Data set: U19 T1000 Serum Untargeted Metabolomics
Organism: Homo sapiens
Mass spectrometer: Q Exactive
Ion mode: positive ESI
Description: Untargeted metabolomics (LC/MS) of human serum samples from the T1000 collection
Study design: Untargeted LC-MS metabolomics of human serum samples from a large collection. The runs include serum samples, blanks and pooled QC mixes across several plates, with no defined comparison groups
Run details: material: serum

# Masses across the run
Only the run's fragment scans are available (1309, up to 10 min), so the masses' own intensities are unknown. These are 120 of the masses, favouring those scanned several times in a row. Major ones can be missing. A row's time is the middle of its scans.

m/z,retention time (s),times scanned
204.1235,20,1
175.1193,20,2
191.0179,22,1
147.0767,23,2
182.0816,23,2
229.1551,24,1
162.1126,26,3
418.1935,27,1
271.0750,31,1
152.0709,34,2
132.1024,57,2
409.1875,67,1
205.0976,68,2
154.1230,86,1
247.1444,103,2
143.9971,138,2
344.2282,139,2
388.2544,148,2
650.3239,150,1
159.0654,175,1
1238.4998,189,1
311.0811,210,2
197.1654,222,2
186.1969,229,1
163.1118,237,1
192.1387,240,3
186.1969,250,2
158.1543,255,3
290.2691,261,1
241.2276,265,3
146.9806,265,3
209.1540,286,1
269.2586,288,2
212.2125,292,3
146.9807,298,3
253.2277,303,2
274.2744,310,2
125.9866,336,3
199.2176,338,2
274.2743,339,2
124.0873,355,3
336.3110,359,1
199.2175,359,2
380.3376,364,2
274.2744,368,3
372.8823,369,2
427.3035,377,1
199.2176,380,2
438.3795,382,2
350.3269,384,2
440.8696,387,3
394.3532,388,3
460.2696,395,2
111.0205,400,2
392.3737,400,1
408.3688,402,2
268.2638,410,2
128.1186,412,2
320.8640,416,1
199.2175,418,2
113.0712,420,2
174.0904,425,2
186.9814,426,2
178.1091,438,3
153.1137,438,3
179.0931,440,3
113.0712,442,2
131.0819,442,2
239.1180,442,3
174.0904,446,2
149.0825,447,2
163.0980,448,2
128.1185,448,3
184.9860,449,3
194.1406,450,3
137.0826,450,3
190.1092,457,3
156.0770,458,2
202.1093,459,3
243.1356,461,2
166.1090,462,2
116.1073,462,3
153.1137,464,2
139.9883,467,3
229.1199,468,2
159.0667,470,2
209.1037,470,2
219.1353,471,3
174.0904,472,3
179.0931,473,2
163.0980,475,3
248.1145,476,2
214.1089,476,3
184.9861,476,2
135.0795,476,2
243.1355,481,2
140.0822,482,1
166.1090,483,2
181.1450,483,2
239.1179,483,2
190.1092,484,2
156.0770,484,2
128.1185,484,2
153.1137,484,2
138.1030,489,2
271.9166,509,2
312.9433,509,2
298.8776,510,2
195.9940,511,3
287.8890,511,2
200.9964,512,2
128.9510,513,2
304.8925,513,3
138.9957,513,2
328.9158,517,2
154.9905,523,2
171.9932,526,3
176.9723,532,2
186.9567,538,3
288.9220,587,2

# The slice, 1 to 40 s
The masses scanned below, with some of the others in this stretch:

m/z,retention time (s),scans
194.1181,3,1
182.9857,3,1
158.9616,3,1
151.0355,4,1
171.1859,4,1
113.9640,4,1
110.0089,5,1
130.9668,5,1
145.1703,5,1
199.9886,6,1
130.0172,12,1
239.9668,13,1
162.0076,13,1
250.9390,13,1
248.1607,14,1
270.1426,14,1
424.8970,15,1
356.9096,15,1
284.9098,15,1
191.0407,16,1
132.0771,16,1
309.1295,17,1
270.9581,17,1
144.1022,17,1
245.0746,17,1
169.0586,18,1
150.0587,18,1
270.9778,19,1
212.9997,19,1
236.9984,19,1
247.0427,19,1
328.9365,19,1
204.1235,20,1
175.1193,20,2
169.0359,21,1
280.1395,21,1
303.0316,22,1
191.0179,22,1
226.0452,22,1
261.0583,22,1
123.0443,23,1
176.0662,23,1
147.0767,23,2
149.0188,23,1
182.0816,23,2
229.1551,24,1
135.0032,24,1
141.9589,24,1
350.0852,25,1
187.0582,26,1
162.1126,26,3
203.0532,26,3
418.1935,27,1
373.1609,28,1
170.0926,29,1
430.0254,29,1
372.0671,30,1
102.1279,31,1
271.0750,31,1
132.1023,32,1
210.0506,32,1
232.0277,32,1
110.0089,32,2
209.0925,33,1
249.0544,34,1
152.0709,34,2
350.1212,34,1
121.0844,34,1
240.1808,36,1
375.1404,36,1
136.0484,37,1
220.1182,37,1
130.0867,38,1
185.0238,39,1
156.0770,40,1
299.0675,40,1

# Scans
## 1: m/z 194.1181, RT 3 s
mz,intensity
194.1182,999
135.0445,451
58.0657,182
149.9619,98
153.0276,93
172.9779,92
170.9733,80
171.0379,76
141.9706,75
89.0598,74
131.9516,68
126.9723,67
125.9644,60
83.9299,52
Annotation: Ion formula probably C11H16NO2+.

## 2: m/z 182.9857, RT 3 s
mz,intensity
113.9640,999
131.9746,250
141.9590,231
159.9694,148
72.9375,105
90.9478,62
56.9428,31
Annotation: Likely inorganic or metal-containing ion.

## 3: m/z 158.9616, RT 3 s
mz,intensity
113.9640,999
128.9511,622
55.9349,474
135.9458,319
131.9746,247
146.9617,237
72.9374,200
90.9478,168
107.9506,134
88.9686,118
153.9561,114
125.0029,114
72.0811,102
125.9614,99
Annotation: Likely salt cluster ion.

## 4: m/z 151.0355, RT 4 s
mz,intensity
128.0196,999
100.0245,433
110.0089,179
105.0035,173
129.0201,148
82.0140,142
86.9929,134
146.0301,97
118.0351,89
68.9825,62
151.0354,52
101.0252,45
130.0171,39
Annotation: Likely magnesium adduct ion: MgC5H7N2O2+.

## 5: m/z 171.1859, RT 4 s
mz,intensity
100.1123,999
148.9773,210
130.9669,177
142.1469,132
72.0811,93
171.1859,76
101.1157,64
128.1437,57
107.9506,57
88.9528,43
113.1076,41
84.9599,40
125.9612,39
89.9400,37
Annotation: Ion C10H23N2+, likely [M+H]+ of C10H22N2; structure open.
Ranked candidates for C10H22N2 [M+H]+: N,N,N',N'-tetraethylethene-1,2-diamine, CCN(C=CN(CC)CC)CC (0.17); other (0.83)
Annotated peaks: m/z 72.0811 C4H10N+; m/z 100.1123 C6H14N+; m/z 113.1076 C6H13N2+; m/z 128.1437 C8H18N+; m/z 171.1859 precursor

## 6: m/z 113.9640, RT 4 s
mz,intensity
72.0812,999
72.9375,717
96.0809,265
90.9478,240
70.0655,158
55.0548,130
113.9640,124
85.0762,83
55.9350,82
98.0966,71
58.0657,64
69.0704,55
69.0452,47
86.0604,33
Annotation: Likely iron adduct ion: FeC2H4NO+. This scan alone may not settle the call.

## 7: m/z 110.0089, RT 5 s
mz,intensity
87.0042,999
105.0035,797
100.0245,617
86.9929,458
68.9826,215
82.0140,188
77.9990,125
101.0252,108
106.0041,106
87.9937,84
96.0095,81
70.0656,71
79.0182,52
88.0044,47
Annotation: Likely magnesium adduct ion: MgC3H4NO2+.

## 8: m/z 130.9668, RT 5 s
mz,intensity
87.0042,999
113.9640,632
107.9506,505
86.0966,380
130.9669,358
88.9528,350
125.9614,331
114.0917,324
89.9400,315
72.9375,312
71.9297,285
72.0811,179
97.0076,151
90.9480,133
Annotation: Likely iron adduct ion: FeC2H5NO2+.

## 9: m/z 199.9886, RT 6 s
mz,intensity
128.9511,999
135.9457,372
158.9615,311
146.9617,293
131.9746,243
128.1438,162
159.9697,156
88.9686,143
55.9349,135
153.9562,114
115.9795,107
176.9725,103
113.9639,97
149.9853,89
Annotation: Likely inorganic or metal-containing ion.

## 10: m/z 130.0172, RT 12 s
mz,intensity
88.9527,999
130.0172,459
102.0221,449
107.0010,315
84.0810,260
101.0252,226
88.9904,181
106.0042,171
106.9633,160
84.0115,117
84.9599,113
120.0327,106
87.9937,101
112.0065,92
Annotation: Losses from the precursor: CO to 102.0221, C2H7N to 84.9599, CH2O2 to 84.0115. Formula: undetermined. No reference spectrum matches.

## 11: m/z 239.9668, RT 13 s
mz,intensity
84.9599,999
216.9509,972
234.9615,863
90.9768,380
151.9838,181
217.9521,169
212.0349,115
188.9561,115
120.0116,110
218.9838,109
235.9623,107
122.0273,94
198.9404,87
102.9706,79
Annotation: Likely inorganic or metal-containing ion.

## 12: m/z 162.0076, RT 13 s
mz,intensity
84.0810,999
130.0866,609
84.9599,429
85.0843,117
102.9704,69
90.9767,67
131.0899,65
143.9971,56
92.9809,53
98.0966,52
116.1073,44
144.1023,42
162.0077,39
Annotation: Likely calcium adduct ion: CaC3H8NO4+.

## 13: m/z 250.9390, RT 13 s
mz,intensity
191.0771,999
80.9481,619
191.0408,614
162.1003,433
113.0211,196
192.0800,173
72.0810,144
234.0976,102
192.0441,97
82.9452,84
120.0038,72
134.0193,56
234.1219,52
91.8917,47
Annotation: Likely inorganic or metal-containing ion. This scan alone may not settle the call.

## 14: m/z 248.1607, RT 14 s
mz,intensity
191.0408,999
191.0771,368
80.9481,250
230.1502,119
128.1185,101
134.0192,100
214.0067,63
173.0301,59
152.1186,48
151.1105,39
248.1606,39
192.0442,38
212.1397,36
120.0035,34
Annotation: Losses from the precursor: H2O to 230.1502. Fragments with one fitting formula: 128.1185 C6H14N3+. Formula: undetermined. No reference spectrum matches.

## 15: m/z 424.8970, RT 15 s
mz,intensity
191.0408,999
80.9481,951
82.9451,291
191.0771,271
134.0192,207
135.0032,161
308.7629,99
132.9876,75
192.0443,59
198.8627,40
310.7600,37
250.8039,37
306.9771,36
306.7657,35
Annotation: Likely inorganic or metal-containing ion. This scan alone may not settle the call.

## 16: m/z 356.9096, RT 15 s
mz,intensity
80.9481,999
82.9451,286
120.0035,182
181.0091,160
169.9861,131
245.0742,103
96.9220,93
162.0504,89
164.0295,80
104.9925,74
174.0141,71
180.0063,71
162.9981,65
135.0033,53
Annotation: Likely inorganic or metal-containing ion. This scan alone may not settle the call.

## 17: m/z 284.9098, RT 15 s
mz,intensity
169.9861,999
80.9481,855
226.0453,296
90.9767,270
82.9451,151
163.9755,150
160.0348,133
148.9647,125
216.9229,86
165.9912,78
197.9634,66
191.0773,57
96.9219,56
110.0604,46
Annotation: Likely salt cluster ion: C3H3O6ClNa5+. This scan alone may not settle the call.

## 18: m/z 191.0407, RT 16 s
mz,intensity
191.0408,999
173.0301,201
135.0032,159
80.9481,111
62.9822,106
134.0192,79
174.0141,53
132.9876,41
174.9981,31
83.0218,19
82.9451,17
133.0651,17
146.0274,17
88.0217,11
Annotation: Losses from the precursor: NH3 to 174.0141, H2O to 173.0301. Formula: undetermined. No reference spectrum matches.

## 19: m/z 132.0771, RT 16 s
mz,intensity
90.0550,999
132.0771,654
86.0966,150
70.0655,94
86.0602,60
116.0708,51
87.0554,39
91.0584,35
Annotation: Likely Creatine, CN(CC(=O)O)C(=N)N (C4H9N3O2, [M+H]+). Likely class: Carboxylic acids and derivatives.
Ranked candidates for C4H9N3O2 [M+H]+: Creatine, CN(CC(=O)O)C(=N)N (0.89); other (0.11)
Annotated peaks: m/z 90.0550 C3H8NO2+; m/z 132.0771 precursor

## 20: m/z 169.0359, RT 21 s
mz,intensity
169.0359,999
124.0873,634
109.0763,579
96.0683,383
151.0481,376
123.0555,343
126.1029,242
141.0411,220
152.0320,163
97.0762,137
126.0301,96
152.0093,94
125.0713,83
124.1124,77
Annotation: Ion formula C5H5N4O3+; adduct and structure open. Much of the strong signal is not assigned to this ion.

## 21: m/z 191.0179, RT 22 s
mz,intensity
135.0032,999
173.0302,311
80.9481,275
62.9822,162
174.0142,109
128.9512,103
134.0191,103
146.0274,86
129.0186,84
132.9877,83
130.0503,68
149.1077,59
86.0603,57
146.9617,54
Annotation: [M+Na]+ of C5H4N4O3; best candidate, uncertain: Uric acid, O=c1[nH]c(=O)c2[nH]c(O)nc2[nH]1. This ion alone may not settle the call.
Annotated peaks: m/z 135.0032 C3H2N3NaO2+•; m/z 174.0142 C5H3N4NaO2+•

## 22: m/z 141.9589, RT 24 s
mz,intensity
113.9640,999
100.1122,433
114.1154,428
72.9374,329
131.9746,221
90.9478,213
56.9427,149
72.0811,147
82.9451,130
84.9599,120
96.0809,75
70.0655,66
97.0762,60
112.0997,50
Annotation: Likely inorganic or metal-containing ion.

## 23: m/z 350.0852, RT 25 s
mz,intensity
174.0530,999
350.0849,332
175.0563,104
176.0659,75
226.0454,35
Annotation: Likely Acetaminophen glucuronide, CC(=O)Nc1ccc(OC2OC(C(=O)O)C(O)C(O)C2O)cc1 or a close isomer (C14H17NO8, [M+Na]+).
Annotated peaks: m/z 174.0530 C8H9NNaO2+; m/z 350.0849 precursor

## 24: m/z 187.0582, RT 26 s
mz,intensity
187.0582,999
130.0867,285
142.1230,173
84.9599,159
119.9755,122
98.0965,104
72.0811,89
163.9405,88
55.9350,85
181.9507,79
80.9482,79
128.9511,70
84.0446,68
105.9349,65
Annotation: Fragments with one fitting formula: 84.0446 C4H6NO+. Possible markers: 84.0446 (glutamate or glutamine fragment). Formula: undetermined. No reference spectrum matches.

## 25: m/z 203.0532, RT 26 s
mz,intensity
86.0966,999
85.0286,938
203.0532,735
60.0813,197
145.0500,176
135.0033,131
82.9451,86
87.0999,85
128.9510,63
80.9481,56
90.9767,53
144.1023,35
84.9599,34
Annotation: Formula: undetermined. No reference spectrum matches.

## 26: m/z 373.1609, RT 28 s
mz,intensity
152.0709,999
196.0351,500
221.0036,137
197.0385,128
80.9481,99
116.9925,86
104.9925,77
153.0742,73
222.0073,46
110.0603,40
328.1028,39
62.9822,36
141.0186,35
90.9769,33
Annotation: Ion C16H25N2O8+, likely [M+NH4]+ of C16H21NO8; structure open.
Ranked candidates for C16H21NO8 [M+NH4]+: CCOC(=O)C1OC(Oc2ccc(NC(C)=O)cc2)C(O)C(O)C1O (in silico) (0.15); CC(=O)Nc1ccc(OC2OC(COC(C)=O)C(O)C(O)C2O)cc1 (0.07); other (0.78)
Annotated peaks: m/z 110.0603 C6H8NO+; m/z 116.9925 C2HN2O4+; m/z 152.0709 C8H10NO2+; m/z 221.0036 C5H5N2O8+

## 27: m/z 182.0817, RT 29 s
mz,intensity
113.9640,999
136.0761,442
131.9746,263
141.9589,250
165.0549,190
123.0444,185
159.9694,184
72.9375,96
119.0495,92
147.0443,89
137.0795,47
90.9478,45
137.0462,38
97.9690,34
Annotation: Ion formula C9H12NO3+; adduct and structure open. Much of the strong signal is not assigned to this ion.

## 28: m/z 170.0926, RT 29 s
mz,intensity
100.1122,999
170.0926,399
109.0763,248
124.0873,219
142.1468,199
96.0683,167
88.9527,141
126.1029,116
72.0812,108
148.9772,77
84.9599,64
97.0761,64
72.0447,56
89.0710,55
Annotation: Ion formula C7H12N3O2+; adduct and structure open. Much of the strong signal is not assigned to this ion.

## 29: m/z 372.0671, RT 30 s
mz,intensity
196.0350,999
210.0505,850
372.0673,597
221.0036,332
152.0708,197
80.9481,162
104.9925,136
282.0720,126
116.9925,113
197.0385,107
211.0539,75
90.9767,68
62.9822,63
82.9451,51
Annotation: Losses from the precursor: C6H8O6 to 196.0350. Formula candidates: C15H19NO6PS+ 0.63; C16H19ClNO5S+ 0.09. If right, neutral C15H18NO6PS, [M+H]+. Under C15H19NO6PS+: assigned ions: 221.0036 C7H10O4PS+, 152.0708 C8H10NO2+. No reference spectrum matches.

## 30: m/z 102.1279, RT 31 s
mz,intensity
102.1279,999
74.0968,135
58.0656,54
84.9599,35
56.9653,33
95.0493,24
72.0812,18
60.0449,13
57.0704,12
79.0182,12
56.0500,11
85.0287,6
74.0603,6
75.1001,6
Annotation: Likely Triethylamine, CCN(CC)CC (C6H15N, [M+H]+). Likely class: Organonitrogen compounds. This scan alone may not settle the call.
Ranked candidates for C6H15N [M+H]+: Triethylamine, CCN(CC)CC (0.71); other (0.29)
Annotated peaks: m/z 57.0704 C4H9+; m/z 58.0656 C3H8N+; m/z 72.0812 C4H10N+; m/z 74.0968 C4H12N+; m/z 102.1279 precursor

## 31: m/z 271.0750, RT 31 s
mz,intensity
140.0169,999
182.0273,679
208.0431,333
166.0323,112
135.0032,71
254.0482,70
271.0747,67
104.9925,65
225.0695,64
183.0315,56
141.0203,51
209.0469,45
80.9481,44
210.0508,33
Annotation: Likely 3-(Cystein-S-yl)paracetamol, CC(=O)Nc1ccc(O)c(SCC(N)C(=O)O)c1 (C11H14N2O4S, [M+H]+). Likely class: Carboxylic acids and derivatives.
Ranked candidates for C11H14N2O4S [M+H]+: 3-(Cystein-S-yl)paracetamol, CC(=O)Nc1ccc(O)c(SCC(N)C(=O)O)c1 (0.75); other (0.25)
Annotated peaks: m/z 140.0169 C6H6NOS+; m/z 166.0323 C8H8NOS+; m/z 182.0273 C8H8NO2S+ (*Sc1cc(NC(C)=O)ccc1O); m/z 208.0431 C10H10NO2S+; m/z 225.0695 C10H13N2O2S+; m/z 254.0482 C11H12NO4S+; m/z 271.0747 precursor

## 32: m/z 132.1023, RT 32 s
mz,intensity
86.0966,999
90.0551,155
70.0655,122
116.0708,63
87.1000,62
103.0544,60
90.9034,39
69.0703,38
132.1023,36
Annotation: [M+H]+ of C6H13NO2; a weak lead is Leucine, CC(C)CC(N)C(=O)O or something close to it. Likely class: Carboxylic acids and derivatives.
Annotated peaks: m/z 70.0655 C4H8N+; m/z 86.0966 C5H12N+; m/z 90.0551 C3H8NO2+; m/z 116.0708 C5H10NO2+; m/z 132.1023 precursor

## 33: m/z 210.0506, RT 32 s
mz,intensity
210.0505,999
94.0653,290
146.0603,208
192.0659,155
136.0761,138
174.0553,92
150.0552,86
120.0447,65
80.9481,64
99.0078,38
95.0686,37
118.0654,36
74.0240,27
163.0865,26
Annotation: Fragments with one fitting formula: 99.0078 C4H3O3+, 74.0240 C2H4NO2+. Formula: undetermined. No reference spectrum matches.

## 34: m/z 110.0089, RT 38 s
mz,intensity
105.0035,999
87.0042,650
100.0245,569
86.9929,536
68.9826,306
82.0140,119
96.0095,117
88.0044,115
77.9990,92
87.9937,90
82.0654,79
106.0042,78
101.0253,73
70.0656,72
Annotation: Likely magnesium adduct ion: MgC3H4NO2+.

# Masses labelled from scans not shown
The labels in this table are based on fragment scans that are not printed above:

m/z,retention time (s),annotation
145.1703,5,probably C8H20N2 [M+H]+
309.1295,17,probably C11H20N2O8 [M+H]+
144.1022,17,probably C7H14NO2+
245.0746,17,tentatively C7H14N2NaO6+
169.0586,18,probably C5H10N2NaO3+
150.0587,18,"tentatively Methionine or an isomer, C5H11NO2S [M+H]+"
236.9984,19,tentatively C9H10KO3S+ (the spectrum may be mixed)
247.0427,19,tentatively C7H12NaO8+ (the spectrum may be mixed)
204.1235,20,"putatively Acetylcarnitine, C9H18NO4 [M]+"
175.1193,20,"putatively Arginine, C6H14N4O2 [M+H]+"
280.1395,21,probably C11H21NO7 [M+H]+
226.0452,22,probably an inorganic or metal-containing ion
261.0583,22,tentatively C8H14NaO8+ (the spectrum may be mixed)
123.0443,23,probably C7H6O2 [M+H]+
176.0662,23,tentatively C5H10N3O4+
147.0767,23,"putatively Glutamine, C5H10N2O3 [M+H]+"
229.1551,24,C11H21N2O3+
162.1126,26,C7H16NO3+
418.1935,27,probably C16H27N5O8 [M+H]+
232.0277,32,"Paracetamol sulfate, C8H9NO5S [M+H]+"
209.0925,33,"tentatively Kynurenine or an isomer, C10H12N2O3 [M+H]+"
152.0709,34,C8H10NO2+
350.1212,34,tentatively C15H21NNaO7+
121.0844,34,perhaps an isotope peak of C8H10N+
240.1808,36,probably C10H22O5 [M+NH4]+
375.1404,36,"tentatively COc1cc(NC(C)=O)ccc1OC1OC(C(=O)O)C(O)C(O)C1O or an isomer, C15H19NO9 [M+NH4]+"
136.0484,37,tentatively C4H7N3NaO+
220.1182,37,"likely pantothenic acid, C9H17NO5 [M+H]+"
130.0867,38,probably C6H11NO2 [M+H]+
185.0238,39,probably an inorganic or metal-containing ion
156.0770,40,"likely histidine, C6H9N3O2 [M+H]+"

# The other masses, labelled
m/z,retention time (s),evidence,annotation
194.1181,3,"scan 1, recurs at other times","tentatively C11H16NO2+ (perhaps background, or a peak's tail)"
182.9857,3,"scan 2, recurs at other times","probably an inorganic or metal-containing ion (perhaps background, or a peak's tail)"
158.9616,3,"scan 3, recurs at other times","probably a salt cluster ion (perhaps background, or a peak's tail)"
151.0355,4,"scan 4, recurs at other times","probably a magnesium adduct ion (perhaps background, or a peak's tail)"
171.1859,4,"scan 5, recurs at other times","probably C10H22N2 [M+H]+ (perhaps background, or a peak's tail)"
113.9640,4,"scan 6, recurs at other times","probably an iron adduct ion (perhaps background, or a peak's tail)"
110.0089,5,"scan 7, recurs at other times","probably a magnesium adduct ion (perhaps background, or a peak's tail)"
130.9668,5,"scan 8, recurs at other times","probably an iron adduct ion (perhaps background, or a peak's tail)"
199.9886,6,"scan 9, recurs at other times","probably an inorganic or metal-containing ion (perhaps background, or a peak's tail)"
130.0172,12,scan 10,unassigned
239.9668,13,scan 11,probably an inorganic or metal-containing ion
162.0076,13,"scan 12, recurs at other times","probably a calcium adduct ion (perhaps background, or a peak's tail)"
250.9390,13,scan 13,probably an inorganic or metal-containing ion
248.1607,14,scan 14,unassigned
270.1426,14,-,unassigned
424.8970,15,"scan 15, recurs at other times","probably an inorganic or metal-containing ion (perhaps background, or a peak's tail)"
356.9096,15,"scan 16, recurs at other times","probably an inorganic or metal-containing ion (perhaps background, or a peak's tail)"
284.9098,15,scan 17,probably a salt cluster ion
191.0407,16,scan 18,unassigned
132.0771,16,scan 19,"likely Creatine, C4H9N3O2 [M+H]+"
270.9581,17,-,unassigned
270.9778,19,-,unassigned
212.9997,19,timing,probably [M+2Na-H]+ of the molecule that gives 191.0179 (tentatively Uric acid)
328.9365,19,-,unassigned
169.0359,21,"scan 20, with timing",probably [M+H]+ of the molecule that gives 191.0179 (tentatively Uric acid)
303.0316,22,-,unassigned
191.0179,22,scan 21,"tentatively Uric acid, C5H4N4O3 [M+Na]+"
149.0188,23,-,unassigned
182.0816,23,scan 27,probably C9H12NO3+ (the spectrum may be mixed)
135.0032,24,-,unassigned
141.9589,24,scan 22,probably an inorganic or metal-containing ion
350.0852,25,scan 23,"likely Acetaminophen glucuronide or an isomer, C14H17NO8 [M+Na]+"
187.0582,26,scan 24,unassigned
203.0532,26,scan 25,unassigned
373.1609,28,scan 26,probably C16H21NO8 [M+NH4]+
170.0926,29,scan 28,probably C7H12N3O2+ (the spectrum may be mixed)
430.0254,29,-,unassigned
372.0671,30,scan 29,unassigned
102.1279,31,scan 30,"likely Triethylamine, C6H15N [M+H]+, usually a lab contaminant"
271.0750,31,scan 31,"likely 3-(Cystein-S-yl)paracetamol, C11H14N2O4S [M+H]+"
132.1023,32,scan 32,"tentatively Leucine or an isomer, C6H13NO2 [M+H]+"
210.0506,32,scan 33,unassigned
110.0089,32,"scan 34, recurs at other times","probably a magnesium adduct ion (perhaps background, or a peak's tail)"
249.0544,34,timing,probably [M+NH4]+ of the molecule that gives 232.0277 (Paracetamol sulfate)
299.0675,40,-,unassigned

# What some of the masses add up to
- At 22 s, 3 masses probably come from one molecule, tentatively Uric acid (C5H4N4O3): 191.0179 [M+Na]+, 169.0359 [M+H]+ and 212.9997 [M+2Na-H]+.
- At 32 s, 2 masses probably come from one molecule, Paracetamol sulfate (C8H9NO5S): 232.0277 [M+H]+ and 249.0544 [M+NH4]+.